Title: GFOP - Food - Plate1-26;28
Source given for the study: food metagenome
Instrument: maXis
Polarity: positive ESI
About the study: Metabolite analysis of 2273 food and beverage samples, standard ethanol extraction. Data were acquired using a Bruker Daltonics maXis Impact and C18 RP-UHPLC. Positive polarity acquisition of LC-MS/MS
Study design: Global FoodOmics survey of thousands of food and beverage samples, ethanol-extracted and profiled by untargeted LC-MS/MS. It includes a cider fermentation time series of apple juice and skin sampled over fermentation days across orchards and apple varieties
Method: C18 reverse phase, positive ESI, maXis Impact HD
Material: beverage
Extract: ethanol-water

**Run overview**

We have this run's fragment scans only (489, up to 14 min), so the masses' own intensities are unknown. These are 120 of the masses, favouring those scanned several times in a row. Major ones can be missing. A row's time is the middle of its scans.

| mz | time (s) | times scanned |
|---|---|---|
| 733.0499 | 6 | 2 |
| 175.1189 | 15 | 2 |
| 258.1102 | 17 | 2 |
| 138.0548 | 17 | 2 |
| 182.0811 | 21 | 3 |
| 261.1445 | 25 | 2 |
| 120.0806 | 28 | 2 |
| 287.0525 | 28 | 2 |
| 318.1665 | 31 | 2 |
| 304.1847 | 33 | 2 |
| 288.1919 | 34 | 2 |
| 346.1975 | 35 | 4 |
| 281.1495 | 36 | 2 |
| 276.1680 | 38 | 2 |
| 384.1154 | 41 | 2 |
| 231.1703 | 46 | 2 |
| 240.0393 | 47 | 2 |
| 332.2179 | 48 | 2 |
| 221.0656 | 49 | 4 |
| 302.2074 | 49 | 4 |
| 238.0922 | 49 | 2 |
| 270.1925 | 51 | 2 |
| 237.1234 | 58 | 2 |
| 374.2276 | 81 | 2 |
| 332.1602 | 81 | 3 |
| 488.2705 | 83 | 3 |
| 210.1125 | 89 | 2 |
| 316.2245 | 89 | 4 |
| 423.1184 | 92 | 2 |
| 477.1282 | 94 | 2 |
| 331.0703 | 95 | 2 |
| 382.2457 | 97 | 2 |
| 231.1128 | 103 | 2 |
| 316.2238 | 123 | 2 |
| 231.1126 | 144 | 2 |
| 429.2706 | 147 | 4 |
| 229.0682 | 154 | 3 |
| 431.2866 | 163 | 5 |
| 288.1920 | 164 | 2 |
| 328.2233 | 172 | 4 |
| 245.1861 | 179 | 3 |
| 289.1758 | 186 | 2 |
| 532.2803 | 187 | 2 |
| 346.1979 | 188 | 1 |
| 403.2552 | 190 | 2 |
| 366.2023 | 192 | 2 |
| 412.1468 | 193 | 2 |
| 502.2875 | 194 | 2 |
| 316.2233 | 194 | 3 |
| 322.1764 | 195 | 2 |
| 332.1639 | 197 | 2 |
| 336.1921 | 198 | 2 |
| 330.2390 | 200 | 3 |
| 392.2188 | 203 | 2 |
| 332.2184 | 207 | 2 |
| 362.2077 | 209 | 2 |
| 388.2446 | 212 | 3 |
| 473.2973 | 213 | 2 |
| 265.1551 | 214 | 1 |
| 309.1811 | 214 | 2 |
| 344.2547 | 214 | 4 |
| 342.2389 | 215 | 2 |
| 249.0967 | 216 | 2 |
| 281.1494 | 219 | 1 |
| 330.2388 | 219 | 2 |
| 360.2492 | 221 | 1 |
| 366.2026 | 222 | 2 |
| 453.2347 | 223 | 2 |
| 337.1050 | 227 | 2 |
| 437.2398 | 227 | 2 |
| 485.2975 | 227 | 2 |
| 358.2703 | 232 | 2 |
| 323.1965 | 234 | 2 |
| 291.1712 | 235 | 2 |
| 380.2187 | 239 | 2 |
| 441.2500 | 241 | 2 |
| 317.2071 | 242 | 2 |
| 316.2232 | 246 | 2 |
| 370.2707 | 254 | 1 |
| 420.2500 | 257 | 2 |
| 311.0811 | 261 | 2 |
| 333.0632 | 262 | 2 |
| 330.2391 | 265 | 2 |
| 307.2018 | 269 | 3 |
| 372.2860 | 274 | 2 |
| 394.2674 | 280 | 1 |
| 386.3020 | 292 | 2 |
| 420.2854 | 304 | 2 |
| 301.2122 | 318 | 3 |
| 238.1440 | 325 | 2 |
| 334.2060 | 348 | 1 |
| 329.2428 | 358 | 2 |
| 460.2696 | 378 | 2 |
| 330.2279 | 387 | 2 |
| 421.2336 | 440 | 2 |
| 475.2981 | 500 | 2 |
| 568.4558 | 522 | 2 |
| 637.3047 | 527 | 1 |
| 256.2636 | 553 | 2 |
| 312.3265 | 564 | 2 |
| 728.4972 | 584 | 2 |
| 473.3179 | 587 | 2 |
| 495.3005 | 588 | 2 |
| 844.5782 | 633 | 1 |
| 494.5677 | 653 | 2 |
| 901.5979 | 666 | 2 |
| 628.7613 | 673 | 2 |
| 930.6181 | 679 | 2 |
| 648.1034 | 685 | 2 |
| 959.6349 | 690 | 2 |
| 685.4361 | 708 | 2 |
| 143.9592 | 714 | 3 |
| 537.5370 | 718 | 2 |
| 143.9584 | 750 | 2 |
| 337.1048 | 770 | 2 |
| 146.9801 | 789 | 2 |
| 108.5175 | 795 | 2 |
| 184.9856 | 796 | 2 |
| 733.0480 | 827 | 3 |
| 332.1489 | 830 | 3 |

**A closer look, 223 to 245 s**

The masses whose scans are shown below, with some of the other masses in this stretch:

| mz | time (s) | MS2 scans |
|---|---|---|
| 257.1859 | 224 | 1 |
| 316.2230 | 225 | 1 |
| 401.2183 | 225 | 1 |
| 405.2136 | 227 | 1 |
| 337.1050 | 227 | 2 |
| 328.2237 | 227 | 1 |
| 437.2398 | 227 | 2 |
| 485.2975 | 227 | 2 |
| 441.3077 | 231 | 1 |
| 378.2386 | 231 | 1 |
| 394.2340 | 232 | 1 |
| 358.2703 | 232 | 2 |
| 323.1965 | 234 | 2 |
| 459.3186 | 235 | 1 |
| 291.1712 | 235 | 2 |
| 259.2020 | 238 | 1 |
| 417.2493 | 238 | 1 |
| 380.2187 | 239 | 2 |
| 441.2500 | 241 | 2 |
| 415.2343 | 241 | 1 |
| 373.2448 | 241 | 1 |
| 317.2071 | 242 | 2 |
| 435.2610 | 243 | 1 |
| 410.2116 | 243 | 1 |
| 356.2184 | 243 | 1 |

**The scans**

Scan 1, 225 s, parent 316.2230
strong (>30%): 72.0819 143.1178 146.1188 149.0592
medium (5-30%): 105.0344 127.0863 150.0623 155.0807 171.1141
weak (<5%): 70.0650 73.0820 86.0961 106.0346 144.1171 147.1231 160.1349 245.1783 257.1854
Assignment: Best ion formula, uncertain: C15H30N3O4+. This spectrum alone may not be enough to confirm it.
Structure candidates for C15H29N3O4 [M+H]+, most likely first:
  24% CC(C)C(N)C(=O)NC(C(=O)NC(C(=O)O)C(C)C)C(C)C
  76% other
Peak formulas, by exact mass:
  70.0650 C4H8N+
  105.0344 C7H5O+
  127.0863 C6H11N2O+ loss of C9H19NO3
  143.1178 C7H15N2O+ loss of C8H15NO3
  149.0592 C9H9O2+
  155.0807 C7H11N2O2+ loss of C8H19NO2
  257.1854 C13H25N2O3+ loss of C2H5NO

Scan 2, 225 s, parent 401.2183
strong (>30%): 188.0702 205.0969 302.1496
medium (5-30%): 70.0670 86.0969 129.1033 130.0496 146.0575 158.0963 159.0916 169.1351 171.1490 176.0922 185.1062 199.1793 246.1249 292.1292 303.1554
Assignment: Best ion formula, uncertain: C21H29N4O4+.
Structure candidates for C21H28N4O4 [M+H]+, most likely first:
  6% CC(C)C(NC(=O)C1CCCN1)C(=O)NC(Cc1c[nH]c2ccccc12)C(=O)O
  4% CC(C)C(N)C(=O)N1CCCC1C(=O)NC(Cc1c[nH]c2ccccc12)C(=O)O
  4% CC=C(NC(=O)C(N)CC(C)C)C(=O)NC(Cc1c[nH]c2ccccc12)C(=O)O (in silico)
  86% other
Peak formulas, by exact mass:
  86.0969 C5H12N+
  130.0496 C5H8NO3+
  158.0963 C11H12N+
  159.0916 C10H11N2+
  171.1490 C9H19N2O+
  176.0922 C7H14NO4+
  188.0702 C11H10NO2+
  205.0969 C11H13N2O2+ loss of C10H16N2O2
  292.1292 C14H18N3O4+ loss of C7H11N
  302.1496 C16H20N3O3+ loss of C5H9NO

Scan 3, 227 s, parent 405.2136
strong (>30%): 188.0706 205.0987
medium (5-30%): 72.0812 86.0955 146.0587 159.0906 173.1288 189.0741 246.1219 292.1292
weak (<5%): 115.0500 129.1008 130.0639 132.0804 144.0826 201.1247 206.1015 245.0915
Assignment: [M+H]+ of C20H28N4O5; a weak lead is CCC(C)C(N)C(=O)NC(CO)C(=O)NC(Cc1c[nH]c2ccccc12)C(=O)O or something close to it. Likely class: Polypeptides.
Structure candidates for C20H28N4O5 [M+H]+, most likely first:
  7% CCC(C)C(N)C(=O)NC(CO)C(=O)NC(Cc1c[nH]c2ccccc12)C(=O)O
  5% CC(C)CC(N)C(=O)NC(CO)C(=O)NC(Cc1c[nH]c2ccccc12)C(=O)O
  88% other
Peak formulas, by exact mass:
  72.0812 C4H10N+
  86.0955 C5H12N+
  132.0804 C9H10N+
  146.0587 C7H6N4+•
  173.1288 C8H17N2O2+
  188.0706 C11H10NO2+
  292.1292 C14H18N3O4+ loss of C6H11NO

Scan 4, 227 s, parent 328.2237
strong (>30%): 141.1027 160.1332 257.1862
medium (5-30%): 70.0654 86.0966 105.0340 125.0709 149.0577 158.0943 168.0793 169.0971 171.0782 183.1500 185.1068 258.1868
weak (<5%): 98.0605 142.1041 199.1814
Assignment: Best ion formula, uncertain: C16H30N3O4+.
Peak formulas, by exact mass:
  70.0654 C4H8N+
  86.0966 C5H12N+
  105.0340 C7H5O+
  125.0709 C6H9N2O+
  141.1027 C7H13N2O+ loss of C9H17NO3
  149.0577 C7H7N3O+•
  160.1332 C8H18NO2+ loss of C8H12N2O2
  169.0971 C8H13N2O2+ loss of C8H17NO2
  183.1500 C10H19N2O+ loss of C6H11NO3
  199.1814 C11H23N2O+ loss of C5H7NO3
  257.1862 C13H25N2O3+ loss of C3H5NO

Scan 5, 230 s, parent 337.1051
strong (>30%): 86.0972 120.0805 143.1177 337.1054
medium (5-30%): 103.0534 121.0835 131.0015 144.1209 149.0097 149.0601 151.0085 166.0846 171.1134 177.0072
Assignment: Fragments with one fitting formula: 143.1177 C7H15N2O+, 120.0805 C8H10N+. Commonly read as 120.0805 (phenylalanine immonium), though other structures fit. No formula scored well. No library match.

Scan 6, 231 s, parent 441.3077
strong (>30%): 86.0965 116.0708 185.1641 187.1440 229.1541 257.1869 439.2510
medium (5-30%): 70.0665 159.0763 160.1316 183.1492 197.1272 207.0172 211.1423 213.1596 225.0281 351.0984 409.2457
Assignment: C22H41N4O5+; most likely C22H40N4O5 as [M+H]+. No structure assigned. This scan alone may not settle the call.
Peak formulas, by exact mass:
  86.0965 C5H12N+
  116.0708 C5H10NO2+
  159.0763 C6H11N2O3+
  183.1492 C10H19N2O+
  185.1641 C10H21N2O+
  187.1440 C9H19N2O2+
  213.1596 C11H21N2O2+
  229.1541 C11H21N2O3+
  257.1869 C13H25N2O3+ loss of C9H16N2O2

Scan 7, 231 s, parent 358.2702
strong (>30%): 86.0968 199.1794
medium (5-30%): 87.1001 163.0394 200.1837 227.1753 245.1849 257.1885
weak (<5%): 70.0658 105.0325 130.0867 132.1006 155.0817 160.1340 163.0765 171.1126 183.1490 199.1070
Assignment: C18H36N3O4+; most likely C18H35N3O4 as [M+H]+. No structure assigned.
Structure candidates for C18H35N3O4 [M+H]+, most likely first:
  15% Leu-leu-leu, CC(C)CC(N)C(=O)NC(CC(C)C)C(=O)NC(CC(C)C)C(=O)O
  4% Ile-Ile-Ile, CCC(C)C(N)C(=O)NC(C(=O)NC(C(=O)O)C(C)CC)C(C)CC
  81% other
Peak formulas, by exact mass:
  86.0968 C5H12N+
  160.1340 C8H18NO2+ loss of C10H18N2O2
  163.0394 C9H7O3+
  227.1753 C12H23N2O2+ loss of C6H13NO2

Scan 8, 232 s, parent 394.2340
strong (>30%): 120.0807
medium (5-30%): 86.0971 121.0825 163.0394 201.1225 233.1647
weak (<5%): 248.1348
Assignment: Best ion formula, uncertain: C20H32N3O5+.
Peak formulas, by exact mass:
  86.0971 C5H12N+
  120.0807 C8H10N+
  163.0394 C9H7O3+
  201.1225 C9H17N2O3+ loss of C11H15NO2
  233.1647 C14H21N2O+ loss of C6H11NO4

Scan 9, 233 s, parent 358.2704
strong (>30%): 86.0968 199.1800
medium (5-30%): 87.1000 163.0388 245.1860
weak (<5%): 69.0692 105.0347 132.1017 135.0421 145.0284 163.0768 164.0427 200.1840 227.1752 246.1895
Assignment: C18H36N3O4+; most likely C18H35N3O4 as [M+H]+. No structure assigned.
Structure candidates for C18H35N3O4 [M+H]+, most likely first:
  15% Leu-leu-leu, CC(C)CC(N)C(=O)NC(CC(C)C)C(=O)NC(CC(C)C)C(=O)O
  4% Ile-Ile-Ile, CCC(C)C(N)C(=O)NC(C(=O)NC(C(=O)O)C(C)CC)C(C)CC
  81% other
Peak formulas, by exact mass:
  86.0968 C5H12N+
  163.0388 C9H7O3+
  199.1800 C11H23N2O+ loss of C7H13NO3
  227.1752 C12H23N2O2+ loss of C6H13NO2
  245.1860 C12H25N2O3+ loss of C6H11NO

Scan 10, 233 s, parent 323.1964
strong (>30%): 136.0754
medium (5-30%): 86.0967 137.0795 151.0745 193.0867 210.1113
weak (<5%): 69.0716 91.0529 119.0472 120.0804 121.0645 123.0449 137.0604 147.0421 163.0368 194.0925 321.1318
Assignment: C17H27N2O4+; most likely C17H26N2O4 as [M+H]+. No structure assigned. Likely class: Carboxylic acids and derivatives.
Structure candidates for C17H26N2O4 [M+H]+, most likely first:
  16% CCOC(=O)C(Cc1ccc(O)cc1)NC(=O)C(N)CC(C)C (in silico)
  84% other
Peak formulas, by exact mass:
  86.0967 C5H12N+
  123.0449 C7H7O2+
  136.0754 C8H10NO+ loss of C9H17NO3
  151.0745 C9H11O2+ loss of C8H16N2O2
  193.0867 C11H13O3+ loss of C6H14N2O

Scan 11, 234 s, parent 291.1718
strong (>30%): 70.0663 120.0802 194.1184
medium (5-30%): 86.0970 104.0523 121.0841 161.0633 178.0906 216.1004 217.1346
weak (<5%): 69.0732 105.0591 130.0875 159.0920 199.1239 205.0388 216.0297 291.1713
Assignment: Fragments with one fitting formula: 86.0970 C5H12N+. Commonly read as 86.0970 (leucine or isoleucine immonium), though other structures fit. No formula scored well. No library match.

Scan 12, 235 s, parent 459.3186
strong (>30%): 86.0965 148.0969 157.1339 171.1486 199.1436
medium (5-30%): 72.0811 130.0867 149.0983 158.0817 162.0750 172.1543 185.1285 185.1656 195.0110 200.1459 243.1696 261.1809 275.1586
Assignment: Fragments with one fitting formula: 158.0817 C7H12NO3+, 157.1339 C8H17N2O+, 148.0969 C6H14NO3+, 130.0867 C6H12NO2+, 86.0965 C5H12N+, 72.0811 C4H10N+. Commonly read as 86.0965 (leucine or isoleucine immonium), though other structures fit. No formula scored well. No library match.

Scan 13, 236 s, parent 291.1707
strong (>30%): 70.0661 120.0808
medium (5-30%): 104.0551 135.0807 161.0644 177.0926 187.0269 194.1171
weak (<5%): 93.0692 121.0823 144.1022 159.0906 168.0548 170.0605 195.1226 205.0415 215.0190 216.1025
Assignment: Fragments with one fitting formula: 135.0807 C9H11O+, 120.0808 C8H10N+. Commonly read as 120.0808 (phenylalanine immonium), though other structures fit. No formula scored well. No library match.

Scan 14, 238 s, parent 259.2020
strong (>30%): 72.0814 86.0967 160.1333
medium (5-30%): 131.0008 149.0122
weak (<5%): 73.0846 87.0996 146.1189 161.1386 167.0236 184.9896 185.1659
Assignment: C13H27N2O3+; most likely C13H26N2O3 as [M+H]+. No structure assigned. Likely class: Carboxylic acids and derivatives.
Structure candidates for C13H26N2O3 [M+H]+, most likely first:
  13% CCOC(=O)C(NC(=O)C(N)C(C)C)C(C)CC (in silico)
  87% other
Peak formulas, by exact mass:
  72.0814 C4H10N+ loss of C9H17NO3
  86.0967 C5H12N+ loss of C8H15NO3
  160.1333 C8H18NO2+ loss of C5H9NO

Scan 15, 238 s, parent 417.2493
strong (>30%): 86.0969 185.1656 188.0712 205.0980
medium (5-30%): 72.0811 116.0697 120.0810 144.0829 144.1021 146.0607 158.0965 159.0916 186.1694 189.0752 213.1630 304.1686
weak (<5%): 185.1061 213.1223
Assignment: [M+H]+ of C22H32N4O4; a weak lead is CCC(C)C(N)C(=O)NC(C(=O)NC(Cc1c[nH]c2ccccc12)C(=O)O)C(C)C or something close to it.
Peak formulas, by exact mass:
  72.0811 C4H10N+
  86.0969 C5H12N+
  120.0810 C8H10N+
  144.1021 C7H14NO2+
  146.0607 C9H8NO+
  158.0965 C11H12N+
  159.0916 C10H11N2+
  185.1656 C10H21N2O+
  188.0712 C11H10NO2+
  205.0980 C11H13N2O2+
  213.1630 C16H21+
  304.1686 C21H22NO+

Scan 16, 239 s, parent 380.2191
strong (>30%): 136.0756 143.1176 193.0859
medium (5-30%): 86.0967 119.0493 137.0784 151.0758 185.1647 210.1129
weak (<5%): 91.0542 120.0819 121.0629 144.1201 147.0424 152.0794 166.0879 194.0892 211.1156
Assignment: C19H30N3O5+; most likely C19H29N3O5 as [M+H]+. No structure assigned.
Peak formulas, by exact mass:
  86.0967 C5H12N+
  119.0493 C8H7O+
  136.0756 C8H10NO+
  143.1176 C7H15N2O+
  151.0758 C9H11O2+
  185.1647 C10H21N2O+ loss of C9H9NO4
  193.0859 C11H13O3+ loss of C8H17N3O2
  210.1129 C11H16NO3+ loss of C8H14N2O2

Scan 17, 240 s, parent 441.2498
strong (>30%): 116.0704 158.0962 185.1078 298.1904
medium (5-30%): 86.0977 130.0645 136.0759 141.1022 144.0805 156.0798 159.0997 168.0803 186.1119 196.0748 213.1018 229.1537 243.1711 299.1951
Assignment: Fragments with one fitting formula: 158.0962 C11H12N+, 144.0805 C10H10N+, 141.1022 C7H13N2O+, 136.0759 C8H10NO+, 130.0645 C9H8N+, 116.0704 C5H10NO2+. Candidate ion formulas, none certain: C24H33N4O4+, score 0.31. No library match.

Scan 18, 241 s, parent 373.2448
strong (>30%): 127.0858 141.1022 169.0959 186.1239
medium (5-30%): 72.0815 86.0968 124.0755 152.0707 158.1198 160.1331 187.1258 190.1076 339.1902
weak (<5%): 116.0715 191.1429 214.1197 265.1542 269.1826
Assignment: Best ion formula, uncertain: C17H33N4O5+. Another ion of the same compound would help confirm this.
Peak formulas, by exact mass:
  72.0815 C4H10N+
  86.0968 C5H12N+
  116.0715 C5H10NO2+
  124.0755 C7H10NO+
  127.0858 C6H11N2O+
  141.1022 C7H13N2O+
  152.0707 C8H10NO2+
  160.1331 C8H18NO2+
  186.1239 C8H16N3O2+ loss of C9H17NO3
  190.1076 C8H16NO4+ loss of C9H17N3O
  191.1429 C13H19O+ loss of C4H14N4O4
  265.1542 C14H21N2O3+
  269.1826 C9H25N4O5+ loss of C8H8

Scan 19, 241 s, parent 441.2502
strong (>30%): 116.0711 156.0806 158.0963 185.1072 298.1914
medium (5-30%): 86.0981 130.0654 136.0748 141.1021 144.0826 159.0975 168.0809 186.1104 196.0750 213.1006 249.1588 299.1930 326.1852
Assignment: Fragments with one fitting formula: 158.0963 C11H12N+, 156.0806 C11H10N+, 141.1021 C7H13N2O+, 130.0654 C9H8N+, 116.0711 C5H10NO2+. Candidate ion formulas, none certain: C24H33N4O4+, score 0.18. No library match.

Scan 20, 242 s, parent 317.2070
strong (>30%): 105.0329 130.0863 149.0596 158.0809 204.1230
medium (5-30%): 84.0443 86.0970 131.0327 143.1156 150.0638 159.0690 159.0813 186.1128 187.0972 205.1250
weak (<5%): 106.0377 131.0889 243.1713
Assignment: C15H29N2O5+; most likely C15H28N2O5 as [M+H]+. No structure assigned. Likely class: Carboxylic acids and derivatives.
Structure candidates for C15H28N2O5 [M+H]+, most likely first:
  18% CCOC(=O)CCC(NC(=O)C(N)CC(C)C)C(=O)OCC
  82% other
Peak formulas, by exact mass:
  84.0443 C4H6NO+
  86.0970 C5H12N+
  105.0329 C7H5O+
  130.0863 C6H12NO2+ loss of C9H17NO3
  149.0596 C9H9O2+
  158.0809 C7H12NO3+ loss of C8H17NO2
  186.1128 C9H16NO3+ loss of C6H13NO2
  187.0972 C9H15O4+ loss of C6H14N2O
  204.1230 C9H18NO4+ loss of C6H11NO

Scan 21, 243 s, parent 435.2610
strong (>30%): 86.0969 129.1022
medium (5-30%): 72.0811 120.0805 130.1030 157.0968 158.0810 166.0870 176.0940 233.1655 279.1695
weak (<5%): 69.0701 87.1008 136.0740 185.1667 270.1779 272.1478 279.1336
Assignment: C22H35N4O5+; most likely C22H34N4O5 as [M+H]+. No structure assigned.
Structure candidates for C22H34N4O5 [M+H]+, most likely first:
  14% CC(C)CC(NC(=O)CNC(=O)C(N)C(C)C)C(=O)NC(Cc1ccccc1)C(=O)O (in silico)
  86% other
Peak formulas, by exact mass:
  72.0811 C4H10N+
  86.0969 C5H12N+
  120.0805 C8H10N+
  129.1022 C6H13N2O+
  157.0968 C7H13N2O2+
  158.0810 C7H12NO3+
  166.0870 C9H12NO2+
  233.1655 C14H21N2O+
  279.1695 C15H23N2O3+ loss of C7H12N2O2

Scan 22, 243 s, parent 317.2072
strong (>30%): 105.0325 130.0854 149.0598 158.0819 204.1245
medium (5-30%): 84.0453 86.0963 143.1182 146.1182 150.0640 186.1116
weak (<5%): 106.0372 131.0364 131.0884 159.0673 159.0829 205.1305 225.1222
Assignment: C15H29N2O5+; most likely C15H28N2O5 as [M+H]+. No structure assigned. Likely class: Carboxylic acids and derivatives.
Structure candidates for C15H28N2O5 [M+H]+, most likely first:
  18% CCOC(=O)CCC(NC(=O)C(N)CC(C)C)C(=O)OCC
  82% other
Peak formulas, by exact mass:
  84.0453 C4H6NO+
  86.0963 C5H12N+
  105.0325 C7H5O+
  130.0854 C6H12NO2+ loss of C9H17NO3
  143.1182 C7H15N2O+ loss of C8H14O4
  146.1182 C7H16NO2+ loss of C8H13NO3
  149.0598 C9H9O2+
  158.0819 C7H12NO3+ loss of C8H17NO2
  186.1116 C9H16NO3+ loss of C6H13NO2

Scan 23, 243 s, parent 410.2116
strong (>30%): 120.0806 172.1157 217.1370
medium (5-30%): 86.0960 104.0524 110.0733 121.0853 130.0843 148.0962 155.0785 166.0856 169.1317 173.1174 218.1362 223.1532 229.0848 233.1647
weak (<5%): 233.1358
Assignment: C20H32N3O4S+; most likely C20H31N3O4S as [M+H]+. No structure assigned. Likely class: Polypeptides.
Peak formulas, by exact mass:
  86.0960 C5H12N+
  104.0524 C4H10NS+
  120.0806 C8H10N+
  148.0962 C6H14NO3+
  166.0856 C9H12NO2+
  172.1157 C9H18NS+
  217.1370 C10H21N2OS+ loss of C10H11NO3
  233.1358 C15H21S+ loss of C5H11N3O4
  233.1647 C14H21N2O+ loss of C6H11NO3S

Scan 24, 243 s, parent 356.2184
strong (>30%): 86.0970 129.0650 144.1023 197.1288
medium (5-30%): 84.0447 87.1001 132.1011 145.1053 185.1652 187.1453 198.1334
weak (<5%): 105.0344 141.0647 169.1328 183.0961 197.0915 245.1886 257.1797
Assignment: Composition C17H30N3O5+; not identified further.
Peak formulas, by exact mass:
  84.0447 C4H6NO+
  86.0970 C5H12N+
  129.0650 C5H9N2O2+
  132.1011 C6H14NO2+
  144.1023 C7H14NO2+
  185.1652 C10H21N2O+ loss of C7H9NO4
  197.1288 C10H17N2O2+ loss of C7H13NO3

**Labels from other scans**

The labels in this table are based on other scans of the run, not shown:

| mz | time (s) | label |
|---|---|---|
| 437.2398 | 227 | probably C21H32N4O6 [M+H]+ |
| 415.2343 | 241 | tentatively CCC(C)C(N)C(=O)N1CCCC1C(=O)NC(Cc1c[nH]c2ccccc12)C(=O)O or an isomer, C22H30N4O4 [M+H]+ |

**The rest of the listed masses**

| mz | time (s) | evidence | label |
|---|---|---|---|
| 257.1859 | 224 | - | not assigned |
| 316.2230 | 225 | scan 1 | tentatively C15H30N3O4+ |
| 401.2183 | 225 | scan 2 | tentatively C21H29N4O4+ |
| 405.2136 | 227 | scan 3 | tentatively CCC(C)C(N)C(=O)NC(CO)C(=O)NC(Cc1c[nH]c2ccccc12)C(=O)O or an isomer, C20H28N4O5 [M+H]+ |
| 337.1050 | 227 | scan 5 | not assigned |
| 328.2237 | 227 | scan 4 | tentatively C16H30N3O4+ |
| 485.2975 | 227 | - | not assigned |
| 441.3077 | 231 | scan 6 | probably C22H40N4O5 [M+H]+ |
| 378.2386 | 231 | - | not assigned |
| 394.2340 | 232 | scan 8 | tentatively C20H32N3O5+ |
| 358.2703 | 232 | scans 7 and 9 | probably C18H35N3O4 [M+H]+ |
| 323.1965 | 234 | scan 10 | probably C17H26N2O4 [M+H]+ |
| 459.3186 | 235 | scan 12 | not assigned |
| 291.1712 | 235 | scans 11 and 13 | not assigned |
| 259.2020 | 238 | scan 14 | probably C13H26N2O3 [M+H]+ |
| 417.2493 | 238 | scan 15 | tentatively CCC(C)C(N)C(=O)NC(C(=O)NC(Cc1c[nH]c2ccccc12)C(=O)O)C(C)C or an isomer, C22H32N4O4 [M+H]+ |
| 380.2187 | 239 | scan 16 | probably C19H29N3O5 [M+H]+ |
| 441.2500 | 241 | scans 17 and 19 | not assigned |
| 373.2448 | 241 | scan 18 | tentatively C17H33N4O5+ |
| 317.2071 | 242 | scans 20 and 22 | probably C15H28N2O5 [M+H]+ |
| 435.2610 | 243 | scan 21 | probably C22H34N4O5 [M+H]+ |
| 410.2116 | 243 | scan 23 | probably C20H31N3O4S [M+H]+ |
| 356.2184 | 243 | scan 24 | C17H30N3O5+ |